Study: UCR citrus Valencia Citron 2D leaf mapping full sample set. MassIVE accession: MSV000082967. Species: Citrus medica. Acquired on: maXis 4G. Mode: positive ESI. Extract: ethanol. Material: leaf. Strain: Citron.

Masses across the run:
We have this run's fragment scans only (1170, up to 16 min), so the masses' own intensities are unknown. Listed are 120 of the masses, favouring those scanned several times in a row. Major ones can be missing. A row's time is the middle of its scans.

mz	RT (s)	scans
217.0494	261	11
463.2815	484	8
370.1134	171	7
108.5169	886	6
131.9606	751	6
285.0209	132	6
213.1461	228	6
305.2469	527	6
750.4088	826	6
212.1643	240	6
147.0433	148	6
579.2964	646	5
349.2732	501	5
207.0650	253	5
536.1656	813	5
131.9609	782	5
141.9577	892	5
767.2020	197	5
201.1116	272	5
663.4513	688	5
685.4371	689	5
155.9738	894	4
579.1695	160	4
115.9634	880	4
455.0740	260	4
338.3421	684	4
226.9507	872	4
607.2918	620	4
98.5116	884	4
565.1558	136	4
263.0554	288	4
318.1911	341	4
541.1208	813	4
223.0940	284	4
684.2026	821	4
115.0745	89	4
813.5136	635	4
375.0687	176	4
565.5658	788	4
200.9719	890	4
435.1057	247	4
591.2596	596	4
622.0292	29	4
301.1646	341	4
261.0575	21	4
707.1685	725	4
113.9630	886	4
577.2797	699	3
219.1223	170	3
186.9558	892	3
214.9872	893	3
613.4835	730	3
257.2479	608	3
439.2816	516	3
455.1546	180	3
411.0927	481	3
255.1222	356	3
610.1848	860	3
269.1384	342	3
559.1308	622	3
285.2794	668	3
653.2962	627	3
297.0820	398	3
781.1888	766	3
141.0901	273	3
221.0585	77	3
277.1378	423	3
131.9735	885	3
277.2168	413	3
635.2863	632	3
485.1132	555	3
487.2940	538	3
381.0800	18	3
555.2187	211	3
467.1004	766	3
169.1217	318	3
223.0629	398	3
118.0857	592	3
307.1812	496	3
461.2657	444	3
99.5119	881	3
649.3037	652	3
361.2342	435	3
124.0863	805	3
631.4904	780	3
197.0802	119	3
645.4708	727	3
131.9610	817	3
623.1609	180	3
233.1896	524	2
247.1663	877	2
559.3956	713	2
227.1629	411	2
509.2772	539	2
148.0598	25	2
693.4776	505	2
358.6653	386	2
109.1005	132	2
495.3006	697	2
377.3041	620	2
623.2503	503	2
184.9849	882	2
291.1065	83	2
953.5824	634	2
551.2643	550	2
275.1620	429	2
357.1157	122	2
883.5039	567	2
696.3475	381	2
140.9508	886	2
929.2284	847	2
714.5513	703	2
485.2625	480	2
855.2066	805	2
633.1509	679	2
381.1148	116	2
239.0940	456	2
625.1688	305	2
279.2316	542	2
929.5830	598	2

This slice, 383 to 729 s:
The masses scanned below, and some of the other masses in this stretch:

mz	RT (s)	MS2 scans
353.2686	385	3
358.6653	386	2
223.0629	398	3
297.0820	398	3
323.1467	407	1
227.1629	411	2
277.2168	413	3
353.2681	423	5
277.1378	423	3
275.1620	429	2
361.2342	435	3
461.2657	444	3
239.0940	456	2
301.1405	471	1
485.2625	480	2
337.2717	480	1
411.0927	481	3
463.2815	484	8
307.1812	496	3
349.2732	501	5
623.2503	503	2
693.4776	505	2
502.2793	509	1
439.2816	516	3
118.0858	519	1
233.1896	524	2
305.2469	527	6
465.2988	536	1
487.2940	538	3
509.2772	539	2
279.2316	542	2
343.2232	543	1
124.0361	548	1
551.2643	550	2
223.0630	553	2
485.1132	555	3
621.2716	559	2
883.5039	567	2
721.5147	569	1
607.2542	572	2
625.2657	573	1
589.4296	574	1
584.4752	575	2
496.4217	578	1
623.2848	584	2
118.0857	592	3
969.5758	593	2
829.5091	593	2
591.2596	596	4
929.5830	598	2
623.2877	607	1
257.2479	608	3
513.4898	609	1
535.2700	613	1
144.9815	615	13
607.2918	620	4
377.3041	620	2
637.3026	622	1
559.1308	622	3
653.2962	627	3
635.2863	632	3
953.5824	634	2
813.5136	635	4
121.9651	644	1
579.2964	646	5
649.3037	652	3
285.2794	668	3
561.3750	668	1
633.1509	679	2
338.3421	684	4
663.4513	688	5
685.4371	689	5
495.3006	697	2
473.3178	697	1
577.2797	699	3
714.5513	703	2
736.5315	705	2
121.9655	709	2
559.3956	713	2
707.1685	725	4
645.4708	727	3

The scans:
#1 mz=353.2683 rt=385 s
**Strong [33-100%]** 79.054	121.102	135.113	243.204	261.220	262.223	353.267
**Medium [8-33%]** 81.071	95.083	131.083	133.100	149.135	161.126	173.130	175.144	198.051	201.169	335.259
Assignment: Tentatively the lipid MG 18:3 (C21H36O4, [M+H]+).

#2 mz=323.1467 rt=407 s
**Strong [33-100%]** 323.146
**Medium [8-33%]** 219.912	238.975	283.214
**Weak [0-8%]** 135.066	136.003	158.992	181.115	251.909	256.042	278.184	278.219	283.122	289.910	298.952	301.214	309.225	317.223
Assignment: Tentative composition C15H24NaO6+. This ion alone may not settle the call.

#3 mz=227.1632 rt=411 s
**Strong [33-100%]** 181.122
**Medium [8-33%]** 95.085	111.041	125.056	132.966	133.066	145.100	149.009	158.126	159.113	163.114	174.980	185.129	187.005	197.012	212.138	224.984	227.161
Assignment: Tentative composition C13H23O3+. Some main peaks are unassigned, so the spectrum may be mixed.

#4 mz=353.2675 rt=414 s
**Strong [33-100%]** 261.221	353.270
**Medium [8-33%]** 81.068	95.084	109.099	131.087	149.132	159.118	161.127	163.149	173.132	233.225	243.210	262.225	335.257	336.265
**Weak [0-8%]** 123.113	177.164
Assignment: The ion is C21H37O4+. (p = 1.00). Class: Fatty Acyls.
Annotated peaks: 81.068 C6H9+; 95.084 C7H11+; 149.132 C11H17+; 159.118 C12H15+; 163.149 C12H19+; 173.132 C13H17+; 177.164 C13H21+; 233.225 C17H29+; 243.210 C18H27+; 261.221 C18H29O+; 335.257 C21H35O3+; 353.270 C21H37O4+ (precursor)

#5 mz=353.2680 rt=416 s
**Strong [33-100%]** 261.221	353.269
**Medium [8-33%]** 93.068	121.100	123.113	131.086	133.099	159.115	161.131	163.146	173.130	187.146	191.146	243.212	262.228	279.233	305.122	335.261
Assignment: The ion is C21H37O4+. (p = 1.00).
Annotated peaks: 121.100 C9H13+; 131.086 C10H11+; 161.131 C12H17+; 261.221 C18H29O+; 279.233 C18H31O2+; 353.269 C21H37O4+ (precursor)

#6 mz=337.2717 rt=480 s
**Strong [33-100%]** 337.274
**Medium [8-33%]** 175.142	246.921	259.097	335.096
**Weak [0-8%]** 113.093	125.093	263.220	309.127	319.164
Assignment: Tentative composition C21H37O3+. A better scan would help confirm this.

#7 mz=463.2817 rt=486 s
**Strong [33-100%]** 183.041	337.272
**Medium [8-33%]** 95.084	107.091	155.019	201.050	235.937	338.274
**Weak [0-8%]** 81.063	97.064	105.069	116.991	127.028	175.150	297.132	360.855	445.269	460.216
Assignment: Ion C23H44O7P+, likely [M+H]+ of C23H43O7P; structure open. (p = 0.92). Class: Glycerophospholipids.
Annotated peaks: 95.084 C7H11+; 97.064 C6H9O+; 105.069 C8H9+; 183.041 C5H12O5P+; 201.050 C5H14O6P+; 337.272 C21H37O3+; 445.269 C23H42O6P+
Candidates for C23H43O7P [M+H]+, with the chance of each: CCCCCC=CCC=CCCCCCCCC(=O)OCC(O)COP(=O)(O)OCC: 50%; CCCCCC=CCC=CCCCCCCCC(=O)OCC(O)COP(=O)(OC)OC (in silico): 4%; CCCCCC=CCC=CCCCCCCCC(=O)OC(CO)COP(=O)(O)OCC (in silico): 3%; not listed: 43%

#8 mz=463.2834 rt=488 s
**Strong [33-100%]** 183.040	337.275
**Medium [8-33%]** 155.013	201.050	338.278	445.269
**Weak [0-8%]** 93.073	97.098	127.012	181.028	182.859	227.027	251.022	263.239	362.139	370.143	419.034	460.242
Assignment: Ion C23H44O7P+, likely [M+H]+ of C23H43O7P; structure open. (p = 0.92). Class: Glycerophospholipids.
Annotated peaks: 183.040 C5H12O5P+; 337.275 C21H37O3+; 445.269 C23H42O6P+
Candidates for C23H43O7P [M+H]+, with the chance of each: CCCCCC=CCC=CCCCCCCCC(=O)OCC(O)COP(=O)(O)OCC: 50%; CCCCCC=CCC=CCCCCCCCC(=O)OCC(O)COP(=O)(OC)OC (in silico): 4%; CCCCCC=CCC=CCCCCCCCC(=O)OC(CO)COP(=O)(O)OCC (in silico): 3%; not listed: 43%

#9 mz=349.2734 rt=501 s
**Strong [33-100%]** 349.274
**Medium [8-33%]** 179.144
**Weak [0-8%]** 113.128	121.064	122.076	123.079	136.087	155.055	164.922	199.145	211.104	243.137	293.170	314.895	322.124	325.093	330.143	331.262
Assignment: The ion is C22H37O3+. (p = 0.98).
Annotated peaks: 121.064 C8H9O+; 123.079 C8H11O+; 179.144 C12H19O+; 331.262 C22H35O2+; 349.274 C22H37O3+ (precursor)
Candidates for C22H36O3 [M+H]+, with the chance of each: Anacardic acid, CCCCCCCCCCCCCCCc1cccc(O)c1C(=O)O: 7%; 15-(4-methoxyphenyl)pentadecanoic acid, COc1ccc(CCCCCCCCCCCCCCC(=O)O)cc1: 6%; CCCC=Cc1oc(CCCCCCCCCCC(=O)O)c(C)c1C: 6%; 12,15-Epoxy-13,14-dimethyleicosa-10,12,14-trienoic acid, CCCCCc1oc(C=CCCCCCCCCC(=O)O)c(C)c1C: 5%; not listed: 76%

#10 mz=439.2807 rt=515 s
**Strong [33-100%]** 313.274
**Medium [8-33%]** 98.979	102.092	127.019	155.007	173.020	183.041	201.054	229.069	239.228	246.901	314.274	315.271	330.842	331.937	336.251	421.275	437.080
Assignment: Ion C21H44O7P+, likely [M+H]+ of C21H43O7P; structure open. (p = 0.91). Class: Glycerophospholipids.
Annotated peaks: 173.020 C3H10O6P+; 183.041 C5H12O5P+; 313.274 C19H37O3+
Candidates for C21H43O7P [M+H]+, with the chance of each: CCCCCCCCCCCCCCCC(=O)OCC(O)COP(=O)(O)OCC: 38%; CCCCCCCCCCCCCCCC(=O)OCC(O)COP(=O)(OC)OC: 22%; not listed: 40%

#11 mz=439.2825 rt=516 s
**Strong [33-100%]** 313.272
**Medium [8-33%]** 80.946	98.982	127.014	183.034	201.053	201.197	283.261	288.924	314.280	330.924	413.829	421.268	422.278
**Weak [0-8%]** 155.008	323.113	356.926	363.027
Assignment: Ion C21H44O7P+, likely [M+H]+ of C21H43O7P; structure open. (p = 0.96). Class: Glycerophospholipids.
Annotated peaks: 127.014 C2H8O4P+; 283.261 C18H35O2+; 313.272 C19H37O3+; 421.268 C21H42O6P+
Candidates for C21H43O7P [M+H]+, with the chance of each: CCCCCCCCCCCCCCCC(=O)OCC(O)COP(=O)(O)OCC: 48%; CCCCCCCCCCCCCCCC(=O)OCC(O)COP(=O)(OC)OC: 25%; not listed: 27%

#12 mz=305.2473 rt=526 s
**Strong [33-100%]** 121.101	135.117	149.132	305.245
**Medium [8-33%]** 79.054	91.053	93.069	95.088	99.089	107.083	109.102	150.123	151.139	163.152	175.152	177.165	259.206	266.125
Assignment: The ion is C20H33O2+. (p = 1.00).
Annotated peaks: 79.054 C6H7+; 91.053 C7H7+; 93.069 C7H9+; 109.102 C8H13+; 121.101 C9H13+; 135.117 C10H15+; 149.132 C11H17+; 259.206 C18H27O+; 305.245 C20H33O2+ (precursor)

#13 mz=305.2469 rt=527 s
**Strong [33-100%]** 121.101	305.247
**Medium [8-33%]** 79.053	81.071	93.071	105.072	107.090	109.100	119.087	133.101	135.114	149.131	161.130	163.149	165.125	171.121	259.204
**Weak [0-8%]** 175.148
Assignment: The ion is C20H33O2+. (p = 1.00).
Annotated peaks: 79.053 C6H7+; 93.071 C7H9+; 109.100 C8H13+; 119.087 C9H11+; 121.101 C9H13+; 133.101 C10H13+; 149.131 C11H17+; 163.149 C12H19+; 175.148 C13H19+; 259.204 C18H27O+; 305.247 C20H33O2+ (precursor)

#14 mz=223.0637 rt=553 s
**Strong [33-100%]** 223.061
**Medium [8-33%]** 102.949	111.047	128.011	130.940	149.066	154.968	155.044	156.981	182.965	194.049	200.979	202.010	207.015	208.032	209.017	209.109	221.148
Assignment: Likely siloxane background ion. A better scan would help confirm this. (p = 0.93)

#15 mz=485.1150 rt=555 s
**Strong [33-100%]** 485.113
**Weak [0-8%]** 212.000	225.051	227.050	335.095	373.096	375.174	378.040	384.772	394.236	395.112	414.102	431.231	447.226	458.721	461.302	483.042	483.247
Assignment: Tentative composition C23H21F3N2NaO3S+. This ion alone may not settle the call.

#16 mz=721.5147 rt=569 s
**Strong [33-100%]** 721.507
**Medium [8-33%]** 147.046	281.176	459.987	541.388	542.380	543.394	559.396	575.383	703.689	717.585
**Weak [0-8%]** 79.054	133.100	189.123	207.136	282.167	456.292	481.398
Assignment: Formula: undetermined. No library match.

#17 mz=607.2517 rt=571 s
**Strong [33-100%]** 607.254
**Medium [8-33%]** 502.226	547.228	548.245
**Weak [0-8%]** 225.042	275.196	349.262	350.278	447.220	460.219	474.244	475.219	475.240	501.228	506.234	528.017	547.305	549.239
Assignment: Tentative composition C32H40NaO10+.

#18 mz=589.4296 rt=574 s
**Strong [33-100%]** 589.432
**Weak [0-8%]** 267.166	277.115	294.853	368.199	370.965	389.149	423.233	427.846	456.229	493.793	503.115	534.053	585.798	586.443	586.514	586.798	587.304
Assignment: The ion is C30H62NaO9+. This ion alone may not settle the call.

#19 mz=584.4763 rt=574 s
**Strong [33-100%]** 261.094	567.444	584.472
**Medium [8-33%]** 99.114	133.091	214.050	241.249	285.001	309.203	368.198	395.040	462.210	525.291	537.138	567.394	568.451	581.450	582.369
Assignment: Tentative composition C30H66NO9+. A better scan would help confirm this. Some main peaks are unassigned, so the spectrum may be mixed.

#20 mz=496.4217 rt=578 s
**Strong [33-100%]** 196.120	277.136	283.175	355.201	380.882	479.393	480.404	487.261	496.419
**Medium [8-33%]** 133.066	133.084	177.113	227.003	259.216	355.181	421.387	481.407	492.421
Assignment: Tentative composition C26H58NO7+.

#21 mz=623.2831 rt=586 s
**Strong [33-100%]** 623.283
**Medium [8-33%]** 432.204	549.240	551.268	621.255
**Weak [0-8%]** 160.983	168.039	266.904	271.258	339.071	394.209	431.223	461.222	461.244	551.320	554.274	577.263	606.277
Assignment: Tentative composition C36H39N4O6+. A better scan would help confirm this. (p = 0.74).
Annotated peaks: 160.983 C3HN2O6+; 168.039 C6H6N3O3+; 339.071 C16H11N4O5+; 432.204 C29H26N3O+; 461.222 C31H29N2O2+; 549.240 C34H33N2O5+; 551.268 C33H35N4O4+; 623.283 C36H39N4O6+ (precursor)

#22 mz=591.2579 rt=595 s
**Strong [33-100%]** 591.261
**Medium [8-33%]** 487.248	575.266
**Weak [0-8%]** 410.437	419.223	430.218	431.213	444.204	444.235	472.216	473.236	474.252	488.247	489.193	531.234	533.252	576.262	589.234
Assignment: Mass differences fit C2H4O2 to 531.234. Formula: undetermined. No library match.

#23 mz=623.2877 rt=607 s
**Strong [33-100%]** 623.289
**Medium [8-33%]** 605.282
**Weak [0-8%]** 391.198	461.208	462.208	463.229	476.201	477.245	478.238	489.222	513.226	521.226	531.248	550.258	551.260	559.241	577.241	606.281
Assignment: Tentative composition C36H39N4O6+. A better scan would help confirm this. (p = 0.79).
Annotated peaks: 476.201 C35H26NO+; 477.245 C27H33N4O4+; 478.238 C32H32NO3+; 489.222 C30H33O6+; 531.248 C31H35N2O6+; 550.258 C35H36NO5+; 551.260 C33H35N4O4+; 577.241 C34H33N4O5+; 623.289 C36H39N4O6+ (precursor)

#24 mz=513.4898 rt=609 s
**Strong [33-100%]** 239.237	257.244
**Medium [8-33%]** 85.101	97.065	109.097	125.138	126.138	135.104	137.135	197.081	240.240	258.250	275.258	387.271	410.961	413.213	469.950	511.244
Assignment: The ion is C32H65O4+. A better scan would help confirm this. Some main peaks are unassigned, so the spectrum may be mixed.

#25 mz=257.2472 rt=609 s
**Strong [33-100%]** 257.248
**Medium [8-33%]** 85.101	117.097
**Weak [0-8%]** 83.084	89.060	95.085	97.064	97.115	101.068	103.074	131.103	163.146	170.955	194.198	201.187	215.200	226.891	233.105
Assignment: The ion is C16H33O2+.

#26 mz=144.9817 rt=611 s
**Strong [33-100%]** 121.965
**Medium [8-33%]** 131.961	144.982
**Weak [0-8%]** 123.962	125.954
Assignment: Likely inorganic or metal-containing ion. (p = 0.80)

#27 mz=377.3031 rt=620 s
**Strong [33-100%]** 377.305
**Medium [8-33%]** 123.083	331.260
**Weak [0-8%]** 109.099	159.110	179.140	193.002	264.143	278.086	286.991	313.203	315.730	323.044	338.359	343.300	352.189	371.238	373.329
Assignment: Tentative composition C24H41O3+. A better scan would help confirm this.

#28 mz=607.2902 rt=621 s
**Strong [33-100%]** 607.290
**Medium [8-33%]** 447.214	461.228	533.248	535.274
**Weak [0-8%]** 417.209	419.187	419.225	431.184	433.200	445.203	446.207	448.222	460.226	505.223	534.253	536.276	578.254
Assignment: Ion C36H39N4O5+, likely [M+H]+ of C36H38N4O5; structure open. (p = 0.79). Class: Tetrapyrroles and derivatives.
Annotated peaks: 460.226 C32H30NO2+; 461.228 C29H33O5+; 505.223 C31H29N4O3+; 536.276 C35H38NO4+; 607.290 C36H39N4O5+ (precursor)

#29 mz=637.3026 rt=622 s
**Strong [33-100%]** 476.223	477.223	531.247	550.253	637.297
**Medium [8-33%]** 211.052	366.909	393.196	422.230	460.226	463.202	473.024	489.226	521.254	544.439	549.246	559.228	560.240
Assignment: Tentative composition C37H41N4O6+. (p = 0.57). Class: Tetrapyrroles and derivatives.
Annotated peaks: 393.196 C27H25N2O+; 476.223 C32H30NO3+; 521.254 C32H33N4O3+; 549.246 C33H33N4O4+; 550.253 C35H36NO5+; 559.228 C34H31N4O4+; 560.240 C36H34NO5+; 637.297 C37H41N4O6+ (precursor)
Candidates for C37H40N4O6 [M+H]+, with the chance of each: C=Cc1c2[nH]c(c1C)C=C1NC(=C3c4[nH]c(c(C)c4C(=O)C3C(=O)OC)C=c3[nH]c(c(C=O)c3CC)=C2)C(CCC(=O)OCC)C1C: 34%; not listed: 66%

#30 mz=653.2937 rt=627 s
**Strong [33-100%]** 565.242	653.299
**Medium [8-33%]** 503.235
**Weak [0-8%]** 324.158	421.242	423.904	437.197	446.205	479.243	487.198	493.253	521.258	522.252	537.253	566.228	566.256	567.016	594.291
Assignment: Tentative composition C35H42N4NaO7+. (p = 0.57).
Annotated peaks: 521.258 C28H38N2NaO6+; 537.253 C28H38N2NaO7+; 594.291 C34H41N3NaO5+; 653.299 C35H42N4NaO7+ (precursor)

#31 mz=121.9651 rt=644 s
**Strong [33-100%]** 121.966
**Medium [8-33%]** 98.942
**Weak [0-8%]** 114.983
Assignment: Likely inorganic or metal-containing ion. (p = 0.80)

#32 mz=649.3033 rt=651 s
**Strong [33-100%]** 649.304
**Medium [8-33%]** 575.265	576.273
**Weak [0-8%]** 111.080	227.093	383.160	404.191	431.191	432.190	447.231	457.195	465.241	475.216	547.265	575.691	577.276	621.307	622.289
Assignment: Mass differences fit HCN to 622.289, CO to 621.307. Formula: undetermined. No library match.

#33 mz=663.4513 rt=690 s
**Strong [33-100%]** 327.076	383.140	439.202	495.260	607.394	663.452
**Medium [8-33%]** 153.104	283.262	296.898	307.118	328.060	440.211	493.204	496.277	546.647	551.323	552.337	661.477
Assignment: Ion C42H64O4P+, likely [M+H]+ of C42H63O4P; structure open. (p = 0.95). Class: Organic phosphoric acids and derivatives.
Annotated peaks: 327.076 C18H16O4P+; 383.140 C22H24O4P+; 439.202 C26H32O4P+; 495.260 C30H40O4P+; 551.323 C34H48O4P+; 607.394 C38H56O4P+; 663.452 C42H64O4P+ (precursor)
Candidates for C42H63O4P [M+H]+, with the chance of each: Tris(2,4-di-tert-butylphenyl)phosphate, CC(C)(C)c1ccc(OP(=O)(Oc2ccc(C(C)(C)C)cc2C(C)(C)C)Oc2ccc(C(C)(C)C)cc2C(C)(C)C)c(C(C)(C)C)c1: 35%; tris(2,6-ditert-butylphenyl) phosphate, CC(C)(C)c1cccc(C(C)(C)C)c1OP(=O)(Oc1c(C(C)(C)C)cccc1C(C)(C)C)Oc1c(C(C)(C)C)cccc1C(C)(C)C: 6%; tris(2,5-ditert-butylphenyl) phosphate, CC(C)(C)c1ccc(C(C)(C)C)c(OP(=O)(Oc2cc(C(C)(C)C)ccc2C(C)(C)C)Oc2cc(C(C)(C)C)ccc2C(C)(C)C)c1: 4%; not listed: 55%

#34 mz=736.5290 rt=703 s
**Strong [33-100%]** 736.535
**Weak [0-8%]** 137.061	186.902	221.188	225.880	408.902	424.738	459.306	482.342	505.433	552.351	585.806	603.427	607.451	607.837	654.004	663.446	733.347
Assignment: The ion is C40H75NNaO9+. This ion alone may not settle the call.

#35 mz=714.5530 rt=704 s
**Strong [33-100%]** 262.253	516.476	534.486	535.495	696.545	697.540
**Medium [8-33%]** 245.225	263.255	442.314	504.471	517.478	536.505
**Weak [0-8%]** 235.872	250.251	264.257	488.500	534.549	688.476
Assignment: Tentatively the lipid HexCer 34:2;O3 (C40H75NO9, [M+H]+). (p = 0.58).
Annotated peaks: 245.225 C18H29+; 250.251 C17H32N+; 262.253 C18H32N+; 442.314 C24H44NO6+; 516.476 C34H62NO2+; 534.486 C34H64NO3+; 536.505 C34H66NO3+; 696.545 C40H74NO8+

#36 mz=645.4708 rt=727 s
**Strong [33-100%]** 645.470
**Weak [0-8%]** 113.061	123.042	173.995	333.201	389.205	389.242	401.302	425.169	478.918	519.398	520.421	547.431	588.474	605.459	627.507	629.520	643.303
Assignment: Formula: undetermined. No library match.

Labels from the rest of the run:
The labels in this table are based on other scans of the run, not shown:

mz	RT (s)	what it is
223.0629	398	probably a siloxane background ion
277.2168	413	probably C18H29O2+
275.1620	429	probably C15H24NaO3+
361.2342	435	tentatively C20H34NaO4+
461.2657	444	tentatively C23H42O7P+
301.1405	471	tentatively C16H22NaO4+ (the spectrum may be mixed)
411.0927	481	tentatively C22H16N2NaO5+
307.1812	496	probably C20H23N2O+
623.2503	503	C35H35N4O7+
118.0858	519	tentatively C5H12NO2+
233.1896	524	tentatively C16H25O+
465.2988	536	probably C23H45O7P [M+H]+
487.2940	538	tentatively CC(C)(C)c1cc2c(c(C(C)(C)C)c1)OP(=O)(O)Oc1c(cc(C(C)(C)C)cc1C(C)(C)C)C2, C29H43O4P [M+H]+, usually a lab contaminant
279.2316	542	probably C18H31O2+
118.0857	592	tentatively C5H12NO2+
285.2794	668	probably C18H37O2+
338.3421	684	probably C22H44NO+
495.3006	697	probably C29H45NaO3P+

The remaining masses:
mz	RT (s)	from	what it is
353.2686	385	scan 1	tentatively MG 18:3, C21H36O4 [M+H]+
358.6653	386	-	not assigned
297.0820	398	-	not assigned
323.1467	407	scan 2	tentatively C15H24NaO6+
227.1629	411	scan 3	tentatively C13H23O3+ (the spectrum may be mixed)
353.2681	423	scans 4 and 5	C21H37O4+
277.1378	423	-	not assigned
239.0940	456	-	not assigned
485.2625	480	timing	probably [M+Na]+ of the molecule that gives 463.2815 (C23H43O7P)
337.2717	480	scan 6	tentatively C21H37O3+
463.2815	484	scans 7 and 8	probably C23H43O7P [M+H]+
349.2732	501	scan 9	C22H37O3+
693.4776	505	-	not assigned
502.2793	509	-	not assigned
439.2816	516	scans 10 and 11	probably C21H43O7P [M+H]+
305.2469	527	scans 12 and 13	C20H33O2+
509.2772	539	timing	probably [M+Na]+ of the molecule that gives 487.2940 (C29H43O4P), usually a lab contaminant
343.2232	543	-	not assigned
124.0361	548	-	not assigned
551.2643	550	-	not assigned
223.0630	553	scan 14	probably a siloxane background ion
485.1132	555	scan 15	tentatively C23H21F3N2NaO3S+
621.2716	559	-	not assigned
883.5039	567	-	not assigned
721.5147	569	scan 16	not assigned
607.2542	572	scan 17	tentatively C32H40NaO10+
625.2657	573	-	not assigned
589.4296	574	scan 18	probably C30H62NaO9+
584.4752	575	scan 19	tentatively C30H66NO9+ (the spectrum may be mixed)
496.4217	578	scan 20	tentatively C26H58NO7+
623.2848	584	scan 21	tentatively C36H39N4O6+
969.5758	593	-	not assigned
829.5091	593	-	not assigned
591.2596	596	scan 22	not assigned
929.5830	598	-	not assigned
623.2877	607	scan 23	tentatively C36H39N4O6+
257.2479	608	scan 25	probably C16H33O2+
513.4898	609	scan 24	probably C32H65O4+ (the spectrum may be mixed)
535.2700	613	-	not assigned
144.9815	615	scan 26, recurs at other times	probably an inorganic or metal-containing ion (perhaps background, or a peak's tail)
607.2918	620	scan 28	probably C36H38N4O5 [M+H]+
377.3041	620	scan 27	tentatively C24H41O3+
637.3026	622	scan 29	tentatively C37H41N4O6+
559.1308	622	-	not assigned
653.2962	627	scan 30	tentatively C35H42N4NaO7+
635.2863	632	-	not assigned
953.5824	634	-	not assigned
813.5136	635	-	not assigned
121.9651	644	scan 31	probably an inorganic or metal-containing ion
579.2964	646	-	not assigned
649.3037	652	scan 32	not assigned
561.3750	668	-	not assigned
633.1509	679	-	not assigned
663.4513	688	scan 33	probably C42H63O4P [M+H]+
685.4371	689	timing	probably [M+Na]+ of the molecule that gives 663.4513 (C42H63O4P)
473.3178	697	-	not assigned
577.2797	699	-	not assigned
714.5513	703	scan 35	tentatively HexCer 34:2;O3, C40H75NO9 [M+H]+
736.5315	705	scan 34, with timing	probably [M+Na]+ of the molecule that gives 714.5513 (tentatively HexCer 34:2;O3)
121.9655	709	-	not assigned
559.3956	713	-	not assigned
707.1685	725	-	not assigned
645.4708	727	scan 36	not assigned

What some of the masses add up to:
- At 484 s, 2 masses probably come from one molecule, C23H43O7P: 463.2815 [M+H]+ and 485.2625 [M+Na]+.
- At 538 s, 2 masses probably come from one molecule, tentatively CC(C)(C)c1cc2c(c(C(C)(C)C)c1)OP(=O)(O)Oc1c(cc(C(C)(C)C)cc1C(C)(C)C)C2 (C29H43O4P), usually a lab contaminant: 487.2940 [M+H]+ and 509.2772 [M+Na]+.
- At 688 s, 2 masses probably come from one molecule, C42H63O4P: 663.4513 [M+H]+ and 685.4371 [M+Na]+.
- At 703 s, 2 masses probably come from one molecule, tentatively HexCer 34:2;O3 (C40H75NO9): 714.5513 [M+H]+ and 736.5315 [M+Na]+.